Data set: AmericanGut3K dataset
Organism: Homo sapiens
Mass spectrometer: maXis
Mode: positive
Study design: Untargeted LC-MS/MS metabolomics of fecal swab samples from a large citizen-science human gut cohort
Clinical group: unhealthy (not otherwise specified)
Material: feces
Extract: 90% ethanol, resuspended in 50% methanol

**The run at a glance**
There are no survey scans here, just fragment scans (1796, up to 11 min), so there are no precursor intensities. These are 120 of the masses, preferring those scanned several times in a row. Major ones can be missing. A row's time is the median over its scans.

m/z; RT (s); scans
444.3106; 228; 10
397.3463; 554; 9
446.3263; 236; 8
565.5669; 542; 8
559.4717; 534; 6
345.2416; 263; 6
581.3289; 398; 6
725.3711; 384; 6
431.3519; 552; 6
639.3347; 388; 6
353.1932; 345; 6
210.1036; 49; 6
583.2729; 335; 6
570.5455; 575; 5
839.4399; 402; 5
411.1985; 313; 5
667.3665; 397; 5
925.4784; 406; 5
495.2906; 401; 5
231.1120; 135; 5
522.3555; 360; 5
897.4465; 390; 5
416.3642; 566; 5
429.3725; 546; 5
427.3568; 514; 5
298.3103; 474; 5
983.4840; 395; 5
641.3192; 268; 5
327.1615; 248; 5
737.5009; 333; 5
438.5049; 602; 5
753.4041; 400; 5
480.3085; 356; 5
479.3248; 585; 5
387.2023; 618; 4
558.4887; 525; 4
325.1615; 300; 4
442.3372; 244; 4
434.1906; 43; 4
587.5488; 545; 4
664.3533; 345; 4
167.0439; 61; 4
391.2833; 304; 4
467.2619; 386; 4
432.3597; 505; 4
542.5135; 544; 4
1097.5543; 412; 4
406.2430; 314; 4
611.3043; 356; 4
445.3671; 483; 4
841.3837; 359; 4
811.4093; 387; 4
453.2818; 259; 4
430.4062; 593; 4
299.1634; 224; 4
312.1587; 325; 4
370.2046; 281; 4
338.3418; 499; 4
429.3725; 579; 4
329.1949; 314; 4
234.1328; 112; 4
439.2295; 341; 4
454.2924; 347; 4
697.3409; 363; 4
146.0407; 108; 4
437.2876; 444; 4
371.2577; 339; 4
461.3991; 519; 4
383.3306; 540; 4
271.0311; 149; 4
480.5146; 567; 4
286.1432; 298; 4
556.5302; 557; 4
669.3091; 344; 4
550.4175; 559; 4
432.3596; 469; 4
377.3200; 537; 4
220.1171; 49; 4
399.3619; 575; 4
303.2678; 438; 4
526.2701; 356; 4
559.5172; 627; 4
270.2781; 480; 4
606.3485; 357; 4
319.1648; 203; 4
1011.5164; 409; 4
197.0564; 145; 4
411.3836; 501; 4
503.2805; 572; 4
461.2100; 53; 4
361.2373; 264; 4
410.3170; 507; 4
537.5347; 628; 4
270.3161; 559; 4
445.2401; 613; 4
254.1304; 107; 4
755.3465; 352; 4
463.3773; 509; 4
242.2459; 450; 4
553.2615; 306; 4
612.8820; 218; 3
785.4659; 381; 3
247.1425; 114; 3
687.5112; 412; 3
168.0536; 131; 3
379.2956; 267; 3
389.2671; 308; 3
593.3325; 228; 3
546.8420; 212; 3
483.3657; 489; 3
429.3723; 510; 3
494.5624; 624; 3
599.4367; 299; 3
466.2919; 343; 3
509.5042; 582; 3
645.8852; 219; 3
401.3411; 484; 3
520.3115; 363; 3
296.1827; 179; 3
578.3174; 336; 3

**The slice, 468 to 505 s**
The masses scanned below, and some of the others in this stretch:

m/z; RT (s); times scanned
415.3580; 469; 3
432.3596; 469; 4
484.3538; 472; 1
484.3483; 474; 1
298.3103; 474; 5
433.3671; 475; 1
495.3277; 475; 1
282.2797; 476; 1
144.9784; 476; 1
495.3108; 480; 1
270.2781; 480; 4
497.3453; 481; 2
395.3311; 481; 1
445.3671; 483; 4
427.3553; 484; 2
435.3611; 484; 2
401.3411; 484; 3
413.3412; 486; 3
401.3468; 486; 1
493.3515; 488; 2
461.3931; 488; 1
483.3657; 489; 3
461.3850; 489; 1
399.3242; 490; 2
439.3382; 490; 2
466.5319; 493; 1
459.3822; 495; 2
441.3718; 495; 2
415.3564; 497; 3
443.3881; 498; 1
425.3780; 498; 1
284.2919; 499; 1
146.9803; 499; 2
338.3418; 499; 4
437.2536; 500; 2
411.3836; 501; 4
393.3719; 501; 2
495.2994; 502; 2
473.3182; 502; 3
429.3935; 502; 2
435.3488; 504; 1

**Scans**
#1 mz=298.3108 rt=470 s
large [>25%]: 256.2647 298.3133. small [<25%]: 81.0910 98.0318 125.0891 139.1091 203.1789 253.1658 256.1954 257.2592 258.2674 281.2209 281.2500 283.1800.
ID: Ion formula C19H40NO+; adduct and structure open.

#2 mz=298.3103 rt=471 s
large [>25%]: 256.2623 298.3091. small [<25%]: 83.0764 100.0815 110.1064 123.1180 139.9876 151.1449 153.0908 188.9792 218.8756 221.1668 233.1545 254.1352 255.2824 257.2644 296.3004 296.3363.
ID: Ion C19H40NO+, likely [M+H]+ of C19H39NO; structure open.

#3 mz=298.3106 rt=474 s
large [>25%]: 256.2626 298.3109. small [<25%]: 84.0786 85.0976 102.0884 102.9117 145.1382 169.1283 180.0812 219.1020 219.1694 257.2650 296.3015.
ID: Ion C19H40NO+, likely [M+H]+ of C19H39NO; structure open. A better scan would help confirm this.
Structure candidates for C19H39NO [M+H]+, most likely first: Hexadecanoic acid propylamide, CCCCCCCCCCCCCCCC(=O)NCCC: 0.24 | Palmitoylisopropylamide, CCCCCCCCCCCCCCCC(=O)NC(C)C: 0.05 | none of these: 0.71
Annotated peaks: 256.2626 C16H34NO+ (loss of C3H6) | 298.3109 C19H40NO+ (precursor)

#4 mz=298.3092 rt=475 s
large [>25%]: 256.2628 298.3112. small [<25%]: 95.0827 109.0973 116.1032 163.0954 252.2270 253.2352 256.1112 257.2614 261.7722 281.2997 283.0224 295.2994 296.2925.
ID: Ion C19H40NO+, likely [M+H]+ of C19H39NO; structure open. A better scan would help confirm this.
Annotated peaks: 256.2628 C16H34NO+ (loss of C3H6) | 298.3112 C19H40NO+ (precursor)

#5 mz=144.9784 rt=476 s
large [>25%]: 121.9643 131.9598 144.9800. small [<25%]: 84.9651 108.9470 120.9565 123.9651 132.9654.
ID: Reads as inorganic or metal-containing ion.

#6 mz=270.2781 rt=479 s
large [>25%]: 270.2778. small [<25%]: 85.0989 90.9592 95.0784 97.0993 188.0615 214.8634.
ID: Ion formula C17H36NO+; adduct and structure open. A better scan would help confirm this.

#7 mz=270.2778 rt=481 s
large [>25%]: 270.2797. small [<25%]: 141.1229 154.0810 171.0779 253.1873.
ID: Tentative composition C17H36NO+. A better scan would help confirm this.

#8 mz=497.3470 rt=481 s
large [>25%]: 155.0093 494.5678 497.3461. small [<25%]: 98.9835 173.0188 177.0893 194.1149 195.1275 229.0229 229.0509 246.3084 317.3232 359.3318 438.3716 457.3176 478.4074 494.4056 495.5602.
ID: Tentative composition C28H49O7+. A better scan would help confirm this. Some main peaks are unassigned, so the spectrum may be mixed.

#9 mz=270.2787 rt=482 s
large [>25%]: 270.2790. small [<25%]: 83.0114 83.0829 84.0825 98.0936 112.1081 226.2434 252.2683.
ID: Tentative composition C17H36NO+.

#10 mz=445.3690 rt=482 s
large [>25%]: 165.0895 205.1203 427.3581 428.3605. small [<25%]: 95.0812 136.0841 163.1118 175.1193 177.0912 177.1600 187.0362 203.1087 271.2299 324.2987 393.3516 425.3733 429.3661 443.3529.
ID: Tentative composition C29H49O3+. A better scan would help confirm this.

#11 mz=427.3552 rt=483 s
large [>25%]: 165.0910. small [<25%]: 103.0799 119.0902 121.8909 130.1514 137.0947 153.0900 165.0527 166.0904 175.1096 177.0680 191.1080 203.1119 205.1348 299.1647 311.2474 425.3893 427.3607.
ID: Tentative composition C29H47O2+.
Annotated peaks: 153.0900 C9H13O2+ | 165.0910 C10H13O2+ | 427.3607 C29H47O2+ (precursor)

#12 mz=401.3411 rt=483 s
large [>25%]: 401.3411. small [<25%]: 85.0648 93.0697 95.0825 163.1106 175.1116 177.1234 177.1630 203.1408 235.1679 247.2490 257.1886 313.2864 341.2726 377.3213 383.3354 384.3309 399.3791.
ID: Ion formula C27H45O2+; adduct and structure open.

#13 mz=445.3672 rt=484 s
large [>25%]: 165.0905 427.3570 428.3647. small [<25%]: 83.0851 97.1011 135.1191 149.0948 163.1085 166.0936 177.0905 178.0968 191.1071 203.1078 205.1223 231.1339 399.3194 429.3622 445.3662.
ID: Ion formula C29H49O3+; adduct and structure open. Likely class: Prenol lipids.
Annotated peaks: 83.0851 C6H11+ | 97.1011 C7H13+ | 149.0948 C10H13O+ | 165.0905 C10H13O2+ | 177.0905 C11H13O2+ | 191.1071 C12H15O2+ | 205.1223 C13H17O2+ | 427.3570 C29H47O2+ (loss of H2O) | 428.3647 C29H48O2+• | 445.3662 C29H49O3+ (precursor)

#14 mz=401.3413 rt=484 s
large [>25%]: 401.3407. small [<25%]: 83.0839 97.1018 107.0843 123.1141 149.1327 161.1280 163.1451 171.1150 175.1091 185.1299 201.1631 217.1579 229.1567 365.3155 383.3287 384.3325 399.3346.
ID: Ion formula C27H45O2+; adduct and structure open.

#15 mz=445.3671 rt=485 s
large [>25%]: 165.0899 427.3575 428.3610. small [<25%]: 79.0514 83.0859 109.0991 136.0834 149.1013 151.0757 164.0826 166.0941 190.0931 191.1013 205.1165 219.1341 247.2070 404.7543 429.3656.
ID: Ion formula C29H49O3+; adduct and structure open. A better scan would help confirm this.
Annotated peaks: 83.0859 C6H11+ | 151.0757 C9H11O2+ | 164.0826 C10H12O2+• | 165.0899 C10H13O2+ | 427.3575 C29H47O2+ (loss of H2O)

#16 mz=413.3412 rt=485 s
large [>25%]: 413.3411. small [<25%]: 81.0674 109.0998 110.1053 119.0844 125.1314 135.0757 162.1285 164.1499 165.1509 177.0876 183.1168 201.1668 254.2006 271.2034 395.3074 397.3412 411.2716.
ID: Tentative composition C28H45O2+.

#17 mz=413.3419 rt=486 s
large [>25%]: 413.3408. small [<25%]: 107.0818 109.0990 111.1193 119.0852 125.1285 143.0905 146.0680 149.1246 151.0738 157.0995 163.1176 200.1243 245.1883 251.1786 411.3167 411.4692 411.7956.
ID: Tentative composition C28H45O2+.

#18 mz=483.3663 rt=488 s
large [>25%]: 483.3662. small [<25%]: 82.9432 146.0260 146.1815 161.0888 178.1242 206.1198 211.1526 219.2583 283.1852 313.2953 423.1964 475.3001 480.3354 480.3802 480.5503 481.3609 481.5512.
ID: Tentative composition C26H52NaO6+. A better scan would help confirm this.

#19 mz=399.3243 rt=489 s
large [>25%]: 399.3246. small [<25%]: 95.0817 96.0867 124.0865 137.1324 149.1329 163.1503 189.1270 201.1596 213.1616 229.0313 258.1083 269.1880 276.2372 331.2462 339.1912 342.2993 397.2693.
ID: Ion formula C27H43O2+; adduct and structure open. A better scan would help confirm this.

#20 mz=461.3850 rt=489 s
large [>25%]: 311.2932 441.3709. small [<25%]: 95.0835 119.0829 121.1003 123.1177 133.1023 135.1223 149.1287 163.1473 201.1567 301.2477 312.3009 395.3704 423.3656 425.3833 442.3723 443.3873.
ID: Ion formula C26H53O6+; adduct and structure open. A better scan would help confirm this.

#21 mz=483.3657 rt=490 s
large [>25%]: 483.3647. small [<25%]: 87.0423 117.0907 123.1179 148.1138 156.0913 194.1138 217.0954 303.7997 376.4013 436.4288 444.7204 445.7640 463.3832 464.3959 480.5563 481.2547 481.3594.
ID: Tentative composition C26H52NaO6+. A better scan would help confirm this.

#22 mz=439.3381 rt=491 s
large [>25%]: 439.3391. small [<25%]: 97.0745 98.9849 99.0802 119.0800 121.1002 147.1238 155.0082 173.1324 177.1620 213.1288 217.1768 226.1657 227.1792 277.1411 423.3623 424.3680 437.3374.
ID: Tentative composition C24H48NaO5+. This ion alone may not settle the call.

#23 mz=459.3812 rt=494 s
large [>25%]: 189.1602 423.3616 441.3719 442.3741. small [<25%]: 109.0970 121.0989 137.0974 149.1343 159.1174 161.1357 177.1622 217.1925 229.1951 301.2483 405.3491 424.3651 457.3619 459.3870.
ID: Ion formula C30H51O3+; adduct and structure open. A better scan would help confirm this.

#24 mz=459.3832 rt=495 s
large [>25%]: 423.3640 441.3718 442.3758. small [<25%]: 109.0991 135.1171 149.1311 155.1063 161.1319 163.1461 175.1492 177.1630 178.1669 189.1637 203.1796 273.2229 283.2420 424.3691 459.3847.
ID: Ion C30H51O3+, likely [M+H]+ of C30H50O3; structure open.
Annotated peaks: 135.1171 C10H15+ | 155.1063 C9H15O2+ | 161.1319 C12H17+ | 177.1630 C13H21+ | 189.1637 C14H21+ | 203.1796 C15H23+ | 283.2420 C21H31+ (loss of C9H20O3) | 423.3640 C30H47O+ (loss of 2 H2O) | 441.3718 C30H49O2+ (loss of H2O) | 459.3847 C30H51O3+ (precursor)

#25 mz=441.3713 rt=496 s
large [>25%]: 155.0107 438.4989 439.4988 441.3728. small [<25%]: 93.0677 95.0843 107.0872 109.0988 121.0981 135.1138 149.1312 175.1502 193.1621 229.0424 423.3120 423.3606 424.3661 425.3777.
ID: Tentative composition C30H49O2+. Some main peaks are unassigned, so the spectrum may be mixed.

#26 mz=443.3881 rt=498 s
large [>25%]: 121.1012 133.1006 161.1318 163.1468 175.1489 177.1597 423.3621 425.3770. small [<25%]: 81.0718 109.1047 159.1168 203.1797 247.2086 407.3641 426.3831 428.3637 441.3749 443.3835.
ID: Ion C30H51O2+, likely [M+H]+ of C30H50O2; structure open.
Structure candidates for C30H50O2 [M+H]+, most likely first: Canophyllol, CC1C(=O)CCC2C1(C)CCC1C2(C)CCC2(C)C3CC(C)(C)CCC3(CO)CCC12C: 0.07 | 29-Hydroxyfriedelan-3-one, CC1C(=O)CCC2C1(C)CCC1C2(C)CCC2(C)C3CC(C)(CO)CCC3(C)CCC12C: 0.05 | Betulin, C=C(C)C1CCC2(CO)CCC3(C)C(CCC4C5(C)CCC(O)C(C)(C)C5CCC43C)C12: 0.03 | none of these: 0.85
Annotated peaks: 121.1012 C9H13+ | 133.1006 C10H13+ | 159.1168 C12H15+ | 161.1318 C12H17+ | 163.1468 C12H19+ | 175.1489 C13H19+ | 203.1797 C15H23+ | 407.3641 C30H47+ (loss of 2 H2O) | 425.3770 C30H49O+ (loss of H2O) | 428.3637 C29H48O2+• | 443.3835 C30H51O2+ (precursor)

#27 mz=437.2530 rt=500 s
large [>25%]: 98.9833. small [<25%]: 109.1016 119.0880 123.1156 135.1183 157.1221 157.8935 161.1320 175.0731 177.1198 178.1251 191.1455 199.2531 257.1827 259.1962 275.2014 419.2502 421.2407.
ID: Neutral losses: C6H10O5 to 275.2014. By mass alone: 161.1320 C12H17+, 109.1016 C8H13+. No confident formula. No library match.

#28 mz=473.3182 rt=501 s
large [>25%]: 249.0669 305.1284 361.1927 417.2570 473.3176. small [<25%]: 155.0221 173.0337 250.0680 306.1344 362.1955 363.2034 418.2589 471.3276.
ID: Ion C29H46O3P+, likely [M+H]+ of C29H45O3P; structure open. Likely class: Benzene and substituted derivatives.
Structure candidates for C29H45O3P [M+H]+, most likely first: CC(C)(C)c1ccc(OP(C)(=O)Oc2ccc(C(C)(C)C)cc2C(C)(C)C)c(C(C)(C)C)c1: 0.25 | bis(2,4-ditert-butylphenyl) methyl phosphite, COP(Oc1ccc(C(C)(C)C)cc1C(C)(C)C)Oc1ccc(C(C)(C)C)cc1C(C)(C)C: 0.14 | Cc1cc(C(C)(C)C)c(OP(O)Oc2ccc(C(C)(C)C)cc2C(C)(C)C)c(C(C)(C)C)c1: 0.11 | none of these: 0.50
Annotated peaks: 249.0669 C13H14O3P+ | 305.1284 C17H22O3P+ (loss of C12H24) | 361.1927 C21H30O3P+ (loss of C8H16) | 417.2570 C25H38O3P+ (loss of C4H8) | 473.3176 C29H46O3P+ (precursor)

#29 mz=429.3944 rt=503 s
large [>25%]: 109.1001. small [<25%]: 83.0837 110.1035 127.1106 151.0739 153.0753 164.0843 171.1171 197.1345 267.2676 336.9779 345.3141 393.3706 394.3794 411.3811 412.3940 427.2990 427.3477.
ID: Ion C26H53O4+, likely [M+H]+ of C26H52O4; structure open. Likely class: Fatty Acyls.
Annotated peaks: 109.1001 C8H13+ | 127.1106 C8H15O+ | 267.2676 C18H35O+ (loss of C8H18O3) | 345.3141 C24H41O+ | 393.3706 C26H49O2+ (loss of 2 H2O) | 411.3811 C26H51O3+ (loss of H2O)

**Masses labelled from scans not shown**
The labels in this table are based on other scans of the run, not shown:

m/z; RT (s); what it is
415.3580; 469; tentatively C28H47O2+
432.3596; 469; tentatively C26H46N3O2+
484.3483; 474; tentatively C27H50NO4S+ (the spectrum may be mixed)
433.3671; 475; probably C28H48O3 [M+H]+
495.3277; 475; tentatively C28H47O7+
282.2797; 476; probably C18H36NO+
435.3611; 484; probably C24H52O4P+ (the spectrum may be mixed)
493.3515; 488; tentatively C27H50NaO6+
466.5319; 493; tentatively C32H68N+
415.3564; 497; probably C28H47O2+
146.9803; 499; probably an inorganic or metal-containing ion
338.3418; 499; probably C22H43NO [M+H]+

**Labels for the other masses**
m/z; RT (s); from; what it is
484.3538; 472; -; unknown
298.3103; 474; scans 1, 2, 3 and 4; probably C19H39NO [M+H]+
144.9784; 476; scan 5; probably an inorganic or metal-containing ion
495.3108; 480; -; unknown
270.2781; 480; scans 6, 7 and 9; probably C17H36NO+
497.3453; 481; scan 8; tentatively C28H49O7+ (the spectrum may be mixed)
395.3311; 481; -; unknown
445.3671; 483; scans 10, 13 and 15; tentatively C29H49O3+
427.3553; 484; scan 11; tentatively C29H47O2+
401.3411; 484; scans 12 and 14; probably C27H45O2+
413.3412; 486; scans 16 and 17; tentatively C28H45O2+
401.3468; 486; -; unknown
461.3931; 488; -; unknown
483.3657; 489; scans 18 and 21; tentatively C26H52NaO6+
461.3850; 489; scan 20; probably C26H53O6+
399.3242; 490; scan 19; probably C27H43O2+
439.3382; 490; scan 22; tentatively C24H48NaO5+
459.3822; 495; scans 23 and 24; probably C30H50O3 [M+H]+
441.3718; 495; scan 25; tentatively C30H49O2+ (the spectrum may be mixed)
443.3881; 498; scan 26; probably C30H50O2 [M+H]+
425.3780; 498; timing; probably [M+H-H2O]+ of the molecule that gives 443.3881 (C30H50O2)
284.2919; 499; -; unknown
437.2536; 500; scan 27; unknown
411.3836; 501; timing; probably [M+H-H2O]+ of the molecule that gives 429.3935 (C26H52O4)
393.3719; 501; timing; probably [M+H-2H2O]+ of the molecule that gives 429.3935 (C26H52O4)
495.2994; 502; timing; probably [M+Na]+ of the molecule that gives 473.3182 (C29H45O3P)
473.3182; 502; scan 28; probably C29H45O3P [M+H]+
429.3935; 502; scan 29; probably C26H52O4 [M+H]+
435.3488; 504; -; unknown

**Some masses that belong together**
- At 498 s, 2 masses probably come from one molecule, C30H50O2: 443.3881 [M+H]+ and 425.3780 [M+H-H2O]+.
- At 502 s, 2 masses probably come from one molecule, C29H45O3P: 473.3182 [M+H]+ and 495.2994 [M+Na]+.
- At 502 s, 3 masses probably come from one molecule, C26H52O4: 429.3935 [M+H]+, 411.3836 [M+H-H2O]+ and 393.3719 [M+H-2H2O]+.